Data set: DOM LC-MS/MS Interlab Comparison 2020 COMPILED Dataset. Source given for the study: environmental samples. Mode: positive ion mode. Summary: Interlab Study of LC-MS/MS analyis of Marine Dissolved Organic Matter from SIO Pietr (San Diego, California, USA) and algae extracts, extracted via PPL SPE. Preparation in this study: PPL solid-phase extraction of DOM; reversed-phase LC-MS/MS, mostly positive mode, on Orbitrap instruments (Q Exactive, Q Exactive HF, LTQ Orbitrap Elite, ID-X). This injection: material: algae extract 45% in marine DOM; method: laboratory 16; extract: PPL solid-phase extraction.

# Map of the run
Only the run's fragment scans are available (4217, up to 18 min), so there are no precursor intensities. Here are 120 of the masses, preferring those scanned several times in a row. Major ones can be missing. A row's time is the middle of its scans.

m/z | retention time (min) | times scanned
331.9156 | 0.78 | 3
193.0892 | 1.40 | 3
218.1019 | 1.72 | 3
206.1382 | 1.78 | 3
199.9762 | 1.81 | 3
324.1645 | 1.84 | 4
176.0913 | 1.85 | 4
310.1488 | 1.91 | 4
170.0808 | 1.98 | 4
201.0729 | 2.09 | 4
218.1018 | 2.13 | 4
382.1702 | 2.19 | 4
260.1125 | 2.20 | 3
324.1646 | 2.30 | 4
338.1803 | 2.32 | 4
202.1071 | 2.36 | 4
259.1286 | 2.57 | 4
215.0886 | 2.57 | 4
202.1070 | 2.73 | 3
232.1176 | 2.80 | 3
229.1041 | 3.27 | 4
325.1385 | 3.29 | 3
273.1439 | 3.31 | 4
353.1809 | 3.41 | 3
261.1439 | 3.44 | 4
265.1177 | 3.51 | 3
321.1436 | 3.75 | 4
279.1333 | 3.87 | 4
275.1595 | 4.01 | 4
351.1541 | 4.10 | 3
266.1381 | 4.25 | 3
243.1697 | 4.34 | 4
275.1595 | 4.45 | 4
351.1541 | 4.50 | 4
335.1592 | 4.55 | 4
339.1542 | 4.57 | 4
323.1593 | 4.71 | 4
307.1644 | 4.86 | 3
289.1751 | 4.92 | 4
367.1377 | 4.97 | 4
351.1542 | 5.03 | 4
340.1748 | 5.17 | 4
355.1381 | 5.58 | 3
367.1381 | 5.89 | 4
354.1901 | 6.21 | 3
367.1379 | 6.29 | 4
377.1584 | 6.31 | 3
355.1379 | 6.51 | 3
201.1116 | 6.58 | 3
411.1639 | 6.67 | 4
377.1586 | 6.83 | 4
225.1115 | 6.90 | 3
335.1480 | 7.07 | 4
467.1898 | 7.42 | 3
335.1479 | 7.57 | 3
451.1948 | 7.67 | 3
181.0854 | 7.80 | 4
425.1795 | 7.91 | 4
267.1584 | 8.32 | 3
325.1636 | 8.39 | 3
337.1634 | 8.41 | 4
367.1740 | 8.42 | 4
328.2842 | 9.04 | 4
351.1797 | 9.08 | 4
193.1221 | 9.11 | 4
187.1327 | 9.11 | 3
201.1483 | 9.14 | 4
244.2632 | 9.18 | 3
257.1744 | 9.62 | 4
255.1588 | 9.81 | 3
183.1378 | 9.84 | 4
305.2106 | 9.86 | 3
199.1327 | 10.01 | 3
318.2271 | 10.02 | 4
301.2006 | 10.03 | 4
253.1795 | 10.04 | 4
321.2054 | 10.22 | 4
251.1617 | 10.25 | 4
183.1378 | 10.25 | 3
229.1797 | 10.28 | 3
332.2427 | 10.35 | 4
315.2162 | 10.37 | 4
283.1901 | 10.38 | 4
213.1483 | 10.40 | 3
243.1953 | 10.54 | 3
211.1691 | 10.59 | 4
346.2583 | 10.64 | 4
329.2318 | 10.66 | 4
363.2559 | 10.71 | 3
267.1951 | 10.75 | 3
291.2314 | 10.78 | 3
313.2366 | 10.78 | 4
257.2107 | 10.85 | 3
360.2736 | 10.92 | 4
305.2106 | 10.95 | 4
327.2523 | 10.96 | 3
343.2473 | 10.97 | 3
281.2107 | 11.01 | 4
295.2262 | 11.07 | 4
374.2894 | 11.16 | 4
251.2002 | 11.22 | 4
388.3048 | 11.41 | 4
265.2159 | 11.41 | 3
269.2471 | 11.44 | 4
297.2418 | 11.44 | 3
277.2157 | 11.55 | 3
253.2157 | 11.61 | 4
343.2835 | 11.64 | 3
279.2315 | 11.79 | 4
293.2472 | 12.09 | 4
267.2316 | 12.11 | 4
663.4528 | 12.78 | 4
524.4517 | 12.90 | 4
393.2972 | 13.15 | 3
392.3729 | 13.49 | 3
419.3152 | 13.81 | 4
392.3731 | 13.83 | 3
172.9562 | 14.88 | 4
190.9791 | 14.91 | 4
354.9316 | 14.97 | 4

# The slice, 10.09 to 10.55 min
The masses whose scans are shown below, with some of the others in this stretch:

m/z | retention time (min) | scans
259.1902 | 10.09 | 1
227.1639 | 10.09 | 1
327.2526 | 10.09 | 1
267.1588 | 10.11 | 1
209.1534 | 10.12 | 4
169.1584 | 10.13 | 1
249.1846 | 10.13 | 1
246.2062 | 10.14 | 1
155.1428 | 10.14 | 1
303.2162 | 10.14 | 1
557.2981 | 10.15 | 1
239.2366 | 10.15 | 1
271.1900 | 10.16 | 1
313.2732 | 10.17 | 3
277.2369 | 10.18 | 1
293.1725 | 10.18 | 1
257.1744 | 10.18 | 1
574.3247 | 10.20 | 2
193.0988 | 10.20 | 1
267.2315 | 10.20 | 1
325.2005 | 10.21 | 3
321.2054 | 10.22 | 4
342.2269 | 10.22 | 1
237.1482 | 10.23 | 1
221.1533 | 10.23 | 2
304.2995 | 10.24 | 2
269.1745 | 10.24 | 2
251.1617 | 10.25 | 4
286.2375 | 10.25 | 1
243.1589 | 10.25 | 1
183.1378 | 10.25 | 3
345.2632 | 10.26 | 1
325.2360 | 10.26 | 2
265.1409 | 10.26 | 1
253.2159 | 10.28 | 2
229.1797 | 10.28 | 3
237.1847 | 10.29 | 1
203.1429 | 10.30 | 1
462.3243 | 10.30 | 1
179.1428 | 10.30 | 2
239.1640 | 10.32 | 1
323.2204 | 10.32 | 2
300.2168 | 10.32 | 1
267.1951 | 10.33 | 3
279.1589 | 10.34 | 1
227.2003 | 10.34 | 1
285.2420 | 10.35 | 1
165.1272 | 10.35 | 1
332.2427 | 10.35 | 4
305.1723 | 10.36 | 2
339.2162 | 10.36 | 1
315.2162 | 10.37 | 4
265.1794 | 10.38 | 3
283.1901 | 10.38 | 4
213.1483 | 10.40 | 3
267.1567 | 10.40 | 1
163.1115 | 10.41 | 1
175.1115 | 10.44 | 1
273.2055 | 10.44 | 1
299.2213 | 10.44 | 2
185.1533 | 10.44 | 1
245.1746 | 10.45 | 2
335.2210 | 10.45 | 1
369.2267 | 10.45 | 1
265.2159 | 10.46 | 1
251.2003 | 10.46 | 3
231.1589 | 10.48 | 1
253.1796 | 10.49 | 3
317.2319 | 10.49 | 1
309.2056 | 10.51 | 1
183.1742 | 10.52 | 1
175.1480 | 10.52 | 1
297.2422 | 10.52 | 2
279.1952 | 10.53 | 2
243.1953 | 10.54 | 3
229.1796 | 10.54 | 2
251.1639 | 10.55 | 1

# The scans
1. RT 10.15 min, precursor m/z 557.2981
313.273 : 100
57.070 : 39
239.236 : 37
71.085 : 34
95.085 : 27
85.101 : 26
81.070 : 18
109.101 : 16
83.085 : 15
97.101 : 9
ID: Probably SQMG 16:0, C25H48O11S, as [M+H]+.

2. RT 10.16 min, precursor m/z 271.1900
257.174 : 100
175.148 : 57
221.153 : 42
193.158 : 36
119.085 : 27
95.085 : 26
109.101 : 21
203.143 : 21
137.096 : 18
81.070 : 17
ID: A weak lead: FA 14:2;O2 methyl ester, C15H26O4, [M+H]+.

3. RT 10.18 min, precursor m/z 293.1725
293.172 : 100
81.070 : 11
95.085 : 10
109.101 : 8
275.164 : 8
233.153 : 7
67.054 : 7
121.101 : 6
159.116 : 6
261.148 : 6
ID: Comes out with scan 2, and together they fit one molecule, C15H26O4, as [M+H]+ there and [M+Na]+ here. So this ion is probably C15H26NaO4+.

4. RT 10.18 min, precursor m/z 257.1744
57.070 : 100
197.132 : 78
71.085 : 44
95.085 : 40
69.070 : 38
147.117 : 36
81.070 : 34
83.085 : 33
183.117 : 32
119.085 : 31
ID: Likely formula C14H24O4 ([M+H]+, ion C14H25O4+).

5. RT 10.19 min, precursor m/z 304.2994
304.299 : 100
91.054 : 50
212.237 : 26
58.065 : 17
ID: Likely Benzododecinium, CCCCCCCCCCCC[N+](C)(C)Cc1ccccc1 or a close isomer (C21H38N, [M]+). Class: Benzene and substituted derivatives.

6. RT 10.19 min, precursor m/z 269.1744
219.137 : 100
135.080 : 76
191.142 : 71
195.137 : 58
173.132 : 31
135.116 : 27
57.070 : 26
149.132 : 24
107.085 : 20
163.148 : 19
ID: Ion formula C15H25O4+; adduct and structure open.

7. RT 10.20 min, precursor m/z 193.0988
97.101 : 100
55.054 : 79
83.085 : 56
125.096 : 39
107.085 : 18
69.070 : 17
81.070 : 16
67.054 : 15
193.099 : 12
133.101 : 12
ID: Tentative composition C10H18KO+. Another ion of the same compound would help confirm this.

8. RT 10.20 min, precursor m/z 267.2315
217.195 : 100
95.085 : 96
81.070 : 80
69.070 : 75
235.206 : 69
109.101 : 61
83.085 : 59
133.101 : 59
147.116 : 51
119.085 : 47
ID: Ion formula C17H31O2+; adduct and structure open.

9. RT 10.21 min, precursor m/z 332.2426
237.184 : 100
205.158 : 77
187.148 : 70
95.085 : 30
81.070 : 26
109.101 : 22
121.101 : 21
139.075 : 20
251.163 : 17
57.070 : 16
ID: Likely formula C17H30O5 ([M+NH4]+, ion C17H34NO5+).

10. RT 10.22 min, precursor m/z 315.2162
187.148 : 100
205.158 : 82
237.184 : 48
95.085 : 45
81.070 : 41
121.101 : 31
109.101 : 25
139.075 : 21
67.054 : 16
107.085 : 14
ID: Appears at about the same time as scan 9, and together they fit one molecule, C17H30O5, as [M+NH4]+ there and [M+H]+ here. So this ion is probably C17H31O5+.

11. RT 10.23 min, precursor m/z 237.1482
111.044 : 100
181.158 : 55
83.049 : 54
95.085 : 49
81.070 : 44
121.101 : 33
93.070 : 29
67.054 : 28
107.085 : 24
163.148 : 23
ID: Ion formula C14H21O3+; adduct and structure open.

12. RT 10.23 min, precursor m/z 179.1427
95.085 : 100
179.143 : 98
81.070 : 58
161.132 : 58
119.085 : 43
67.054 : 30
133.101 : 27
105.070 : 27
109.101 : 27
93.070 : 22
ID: Ion formula C12H19O+; adduct and structure open.

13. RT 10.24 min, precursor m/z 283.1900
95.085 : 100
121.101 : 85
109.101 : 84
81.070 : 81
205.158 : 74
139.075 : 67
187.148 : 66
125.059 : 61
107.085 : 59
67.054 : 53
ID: Ion formula C16H27O4+; adduct and structure open.

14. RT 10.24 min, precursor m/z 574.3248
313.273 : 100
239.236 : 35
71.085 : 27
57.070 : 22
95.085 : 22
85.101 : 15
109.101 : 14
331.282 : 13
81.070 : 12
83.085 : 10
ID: Appears at about the same time as scan 1, and together they fit one molecule, C25H48O11S, as [M+H]+ there and [M+NH4]+ here. A weak lead: SQMG 16:0, C25H48O11S, [M+NH4]+.

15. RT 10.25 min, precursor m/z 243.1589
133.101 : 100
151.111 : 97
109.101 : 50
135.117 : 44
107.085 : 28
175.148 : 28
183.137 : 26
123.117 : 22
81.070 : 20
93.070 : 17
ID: Likely formula C13H22O4 ([M+H]+, ion C13H23O4+).
Structure candidates for C13H22O4 [M+H]+, most likely first: dimethyl 2-oct-7-enylpropanedioate, C=CCCCCCCC(C(=O)OC)C(=O)OC: 0.19; something else: 0.81

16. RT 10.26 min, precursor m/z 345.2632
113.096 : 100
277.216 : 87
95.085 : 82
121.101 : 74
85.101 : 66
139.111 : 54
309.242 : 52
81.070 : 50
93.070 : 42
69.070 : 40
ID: A weak lead: FA 18:1;O3 methyl ester, C19H36O5, [M+H]+.

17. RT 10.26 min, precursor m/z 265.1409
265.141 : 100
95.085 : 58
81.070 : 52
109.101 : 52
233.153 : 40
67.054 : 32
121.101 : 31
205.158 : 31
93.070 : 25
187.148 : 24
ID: Likely formula C13H22O4 ([M+Na]+, ion C13H22NaO4+).

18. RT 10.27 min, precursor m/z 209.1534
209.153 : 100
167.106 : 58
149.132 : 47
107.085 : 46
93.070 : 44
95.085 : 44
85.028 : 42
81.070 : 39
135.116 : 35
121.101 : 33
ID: Ion formula C13H21O2+; adduct and structure open.

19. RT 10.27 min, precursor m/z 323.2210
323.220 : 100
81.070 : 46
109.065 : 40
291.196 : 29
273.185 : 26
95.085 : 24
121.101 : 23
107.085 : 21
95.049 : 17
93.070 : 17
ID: Ion formula C19H31O4+; adduct and structure open.

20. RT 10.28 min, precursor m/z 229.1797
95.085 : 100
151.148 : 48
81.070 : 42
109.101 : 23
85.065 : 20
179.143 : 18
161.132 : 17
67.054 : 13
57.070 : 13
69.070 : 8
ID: Likely formula C13H24O3 ([M+H]+, ion C13H25O3+).

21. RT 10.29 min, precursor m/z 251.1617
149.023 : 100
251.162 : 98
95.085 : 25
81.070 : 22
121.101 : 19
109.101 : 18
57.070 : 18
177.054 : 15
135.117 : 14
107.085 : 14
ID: Comes out with scan 20, and the two masses fit one molecule, C13H24O3, as [M+H]+ there and [M+Na]+ here. The ion is then C13H24NaO3+.

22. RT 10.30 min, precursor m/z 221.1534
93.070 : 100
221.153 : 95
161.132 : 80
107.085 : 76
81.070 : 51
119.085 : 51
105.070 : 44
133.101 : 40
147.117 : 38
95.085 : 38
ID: Ion formula C14H21O2+; adduct and structure open.

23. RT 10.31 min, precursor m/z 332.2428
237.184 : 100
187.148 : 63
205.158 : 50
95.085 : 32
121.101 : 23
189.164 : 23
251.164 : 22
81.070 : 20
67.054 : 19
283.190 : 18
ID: Ion formula C17H34NO5+; adduct and structure open.

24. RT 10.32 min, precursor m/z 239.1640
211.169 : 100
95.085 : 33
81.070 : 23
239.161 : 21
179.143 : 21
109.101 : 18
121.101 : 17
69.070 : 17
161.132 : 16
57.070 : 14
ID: Ion formula C14H23O3+; adduct and structure open.

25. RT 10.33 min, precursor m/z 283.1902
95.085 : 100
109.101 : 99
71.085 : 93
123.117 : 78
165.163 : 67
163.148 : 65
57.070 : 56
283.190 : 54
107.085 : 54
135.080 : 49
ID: Ion formula C16H27O4+; adduct and structure open.

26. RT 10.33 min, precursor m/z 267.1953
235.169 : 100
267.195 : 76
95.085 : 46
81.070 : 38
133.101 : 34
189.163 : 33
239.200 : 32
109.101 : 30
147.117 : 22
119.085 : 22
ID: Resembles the [M+H]+ spectrum of Methyl jasmonate (CCC=CCC1C(=O)CCC1CC(=O)OC, m/z 225.1485); the precursor differs by +C3H6. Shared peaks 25, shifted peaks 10. That gives C16H26O3 ([M+H]+). Treat the relationship as a lead only.

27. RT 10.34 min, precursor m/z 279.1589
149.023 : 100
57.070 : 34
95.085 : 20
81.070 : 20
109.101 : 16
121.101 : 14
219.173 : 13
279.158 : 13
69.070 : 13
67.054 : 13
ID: Tentatively Dibutyl phthalate, CCCCOC(=O)c1ccccc1C(=O)OCCCC or a related isomer (C16H22O4, [M+H]+). Class: Benzene and substituted derivatives.

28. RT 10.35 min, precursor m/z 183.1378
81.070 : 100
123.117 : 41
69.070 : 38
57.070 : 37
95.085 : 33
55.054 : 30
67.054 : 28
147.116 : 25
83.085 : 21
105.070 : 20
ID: Ion formula C11H19O2+; adduct and structure open.

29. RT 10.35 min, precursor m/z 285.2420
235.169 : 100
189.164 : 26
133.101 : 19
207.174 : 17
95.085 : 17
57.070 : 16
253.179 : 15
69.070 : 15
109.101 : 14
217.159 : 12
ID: Tentative composition C17H33O3+.

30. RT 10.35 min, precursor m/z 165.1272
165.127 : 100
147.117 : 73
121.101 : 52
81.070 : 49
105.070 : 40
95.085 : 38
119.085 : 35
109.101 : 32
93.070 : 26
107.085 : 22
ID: Ion formula C11H17O+; adduct and structure open. Class: Organooxygen compounds.

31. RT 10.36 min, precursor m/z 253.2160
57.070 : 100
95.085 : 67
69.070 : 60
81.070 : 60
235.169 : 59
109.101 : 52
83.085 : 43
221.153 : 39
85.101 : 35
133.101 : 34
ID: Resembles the [M+H]+ spectrum of FA 18:1 (m/z 283.2632); the precursor differs by -C2H6. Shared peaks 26, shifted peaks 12. So [M+H]+ of C16H28O2. The formula is firmer than the structure.

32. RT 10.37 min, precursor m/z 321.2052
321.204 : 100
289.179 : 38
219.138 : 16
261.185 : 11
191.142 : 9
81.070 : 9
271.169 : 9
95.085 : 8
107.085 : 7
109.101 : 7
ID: Ion formula C19H29O4+; adduct and structure open.

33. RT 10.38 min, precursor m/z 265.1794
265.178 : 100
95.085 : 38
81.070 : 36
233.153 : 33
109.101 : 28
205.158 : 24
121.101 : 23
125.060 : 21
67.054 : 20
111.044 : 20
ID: Ion formula C16H25O3+; adduct and structure open.

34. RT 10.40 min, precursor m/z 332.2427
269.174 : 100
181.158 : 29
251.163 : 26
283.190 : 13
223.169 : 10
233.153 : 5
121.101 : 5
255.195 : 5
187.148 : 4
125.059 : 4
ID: Ion formula C17H34NO5+; adduct and structure open.

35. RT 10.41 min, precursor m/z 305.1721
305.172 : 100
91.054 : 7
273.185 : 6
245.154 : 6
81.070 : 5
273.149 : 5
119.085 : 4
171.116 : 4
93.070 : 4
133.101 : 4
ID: Tentative composition C16H26NaO4+. Another ion of the same compound would help confirm this.

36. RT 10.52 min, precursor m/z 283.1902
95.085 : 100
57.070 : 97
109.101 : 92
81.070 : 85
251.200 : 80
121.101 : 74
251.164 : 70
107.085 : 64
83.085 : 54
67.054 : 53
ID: Ion formula C16H27O4+; adduct and structure open.

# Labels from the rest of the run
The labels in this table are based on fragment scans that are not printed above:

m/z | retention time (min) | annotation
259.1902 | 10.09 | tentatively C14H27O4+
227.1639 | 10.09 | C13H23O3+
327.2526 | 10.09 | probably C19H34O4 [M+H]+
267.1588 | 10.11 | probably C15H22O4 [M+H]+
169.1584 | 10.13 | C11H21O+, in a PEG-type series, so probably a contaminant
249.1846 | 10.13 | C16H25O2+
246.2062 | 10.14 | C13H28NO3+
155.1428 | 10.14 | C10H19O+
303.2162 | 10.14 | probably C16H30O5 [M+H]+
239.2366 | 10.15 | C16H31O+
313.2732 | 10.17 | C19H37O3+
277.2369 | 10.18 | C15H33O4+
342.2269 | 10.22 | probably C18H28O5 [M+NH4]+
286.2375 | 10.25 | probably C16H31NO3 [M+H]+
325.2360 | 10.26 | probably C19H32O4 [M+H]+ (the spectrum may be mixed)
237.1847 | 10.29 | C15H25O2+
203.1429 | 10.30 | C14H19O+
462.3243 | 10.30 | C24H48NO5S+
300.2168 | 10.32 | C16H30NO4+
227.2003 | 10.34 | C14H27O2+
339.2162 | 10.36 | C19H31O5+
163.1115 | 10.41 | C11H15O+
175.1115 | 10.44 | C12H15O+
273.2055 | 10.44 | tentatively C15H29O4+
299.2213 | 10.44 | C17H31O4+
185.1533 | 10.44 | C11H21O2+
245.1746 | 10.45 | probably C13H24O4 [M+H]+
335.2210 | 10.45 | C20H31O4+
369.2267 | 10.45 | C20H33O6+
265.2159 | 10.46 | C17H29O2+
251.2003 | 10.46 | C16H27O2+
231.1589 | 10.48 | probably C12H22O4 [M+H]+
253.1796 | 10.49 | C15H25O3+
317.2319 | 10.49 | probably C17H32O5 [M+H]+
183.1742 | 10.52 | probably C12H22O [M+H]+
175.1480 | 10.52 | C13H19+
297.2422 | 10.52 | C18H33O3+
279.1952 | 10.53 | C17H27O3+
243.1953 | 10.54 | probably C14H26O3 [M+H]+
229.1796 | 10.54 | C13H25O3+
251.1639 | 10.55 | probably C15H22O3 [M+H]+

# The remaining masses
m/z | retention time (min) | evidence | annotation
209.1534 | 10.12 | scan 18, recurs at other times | C13H21O2+ (perhaps background, or a peak's tail)
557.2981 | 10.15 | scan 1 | likely SQMG 16:0, C25H48O11S [M+H]+
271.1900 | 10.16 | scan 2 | tentatively FA 14:2;O2 methyl ester, C15H26O4 [M+H]+
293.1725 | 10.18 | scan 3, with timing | probably [M+Na]+ of the molecule that gives 271.1900 (tentatively FA 14:2;O2 methyl ester)
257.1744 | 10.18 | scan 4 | probably C14H24O4 [M+H]+
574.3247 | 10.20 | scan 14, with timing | probably [M+NH4]+ of the molecule that gives 557.2981 (likely SQMG 16:0)
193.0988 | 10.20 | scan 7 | tentatively C10H18KO+
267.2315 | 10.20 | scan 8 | C17H31O2+
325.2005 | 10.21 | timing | probably [M+H]+ of the molecule that gives 342.2269 (C18H28O5)
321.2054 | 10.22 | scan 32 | C19H29O4+
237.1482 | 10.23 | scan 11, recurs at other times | C14H21O3+ (perhaps background, or a peak's tail)
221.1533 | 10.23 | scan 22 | C14H21O2+
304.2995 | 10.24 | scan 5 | likely Benzododecinium or an isomer, C21H38N [M]+, usually a lab contaminant
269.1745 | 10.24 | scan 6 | C15H25O4+
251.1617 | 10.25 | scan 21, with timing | probably [M+Na]+ of the molecule that gives 229.1797 (C13H24O3)
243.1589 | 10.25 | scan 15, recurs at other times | probably C13H22O4 [M+H]+ (perhaps background, or a peak's tail)
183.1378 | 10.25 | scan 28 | C11H19O2+
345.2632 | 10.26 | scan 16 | tentatively FA 18:1;O3 methyl ester, C19H36O5 [M+H]+, though it lies in a PEG-type series
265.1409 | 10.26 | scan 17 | probably C13H22O4 [M+Na]+
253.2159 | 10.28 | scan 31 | probably C16H28O2 [M+H]+
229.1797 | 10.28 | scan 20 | probably C13H24O3 [M+H]+
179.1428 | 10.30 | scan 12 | C12H19O+
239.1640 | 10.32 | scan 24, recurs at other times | C14H23O3+ (perhaps background, or a peak's tail)
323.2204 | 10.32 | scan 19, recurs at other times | C19H31O4+ (perhaps background, or a peak's tail)
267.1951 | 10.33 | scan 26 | probably C16H26O3 [M+H]+
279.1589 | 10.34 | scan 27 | tentatively Dibutyl phthalate or an isomer, C16H22O4 [M+H]+, usually a lab contaminant
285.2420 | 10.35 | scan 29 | tentatively C17H33O3+
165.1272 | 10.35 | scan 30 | C11H17O+
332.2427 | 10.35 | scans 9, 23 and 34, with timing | probably [M+NH4]+ of the molecule that gives 315.2162 (C17H30O5)
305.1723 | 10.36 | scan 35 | tentatively C16H26NaO4+
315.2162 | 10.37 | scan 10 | probably C17H30O5 [M+H]+
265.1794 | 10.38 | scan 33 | C16H25O3+
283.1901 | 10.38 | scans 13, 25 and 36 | C16H27O4+
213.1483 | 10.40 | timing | probably [M+H-H2O]+ of the molecule that gives 231.1589 (C12H22O4)
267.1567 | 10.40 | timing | probably [M+Na]+ of the molecule that gives 245.1746 (C13H24O4)
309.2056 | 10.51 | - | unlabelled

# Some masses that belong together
- At 10.15 min, 2 masses probably come from one molecule, likely SQMG 16:0 (C25H48O11S): 557.2981 [M+H]+ and 574.3247 [M+NH4]+.
- At 10.16 min, 2 masses probably come from one molecule, tentatively FA 14:2;O2 methyl ester (C15H26O4): 271.1900 [M+H]+ and 293.1725 [M+Na]+.
- At 10.22 min, 2 masses probably come from one molecule, C18H28O5: 342.2269 [M+NH4]+ and 325.2005 [M+H]+.
- At 10.28 min, 2 masses probably come from one molecule, C13H24O3: 229.1797 [M+H]+ and 251.1617 [M+Na]+.
- At 10.37 min, 2 masses probably come from one molecule, C17H30O5: 315.2162 [M+H]+ and 332.2427 [M+NH4]+.
- At 10.45 min, 2 masses probably come from one molecule, C13H24O4: 245.1746 [M+H]+ and 267.1567 [M+Na]+.
- At 10.48 min, 2 masses probably come from one molecule, C12H22O4: 231.1589 [M+H]+ and 213.1483 [M+H-H2O]+.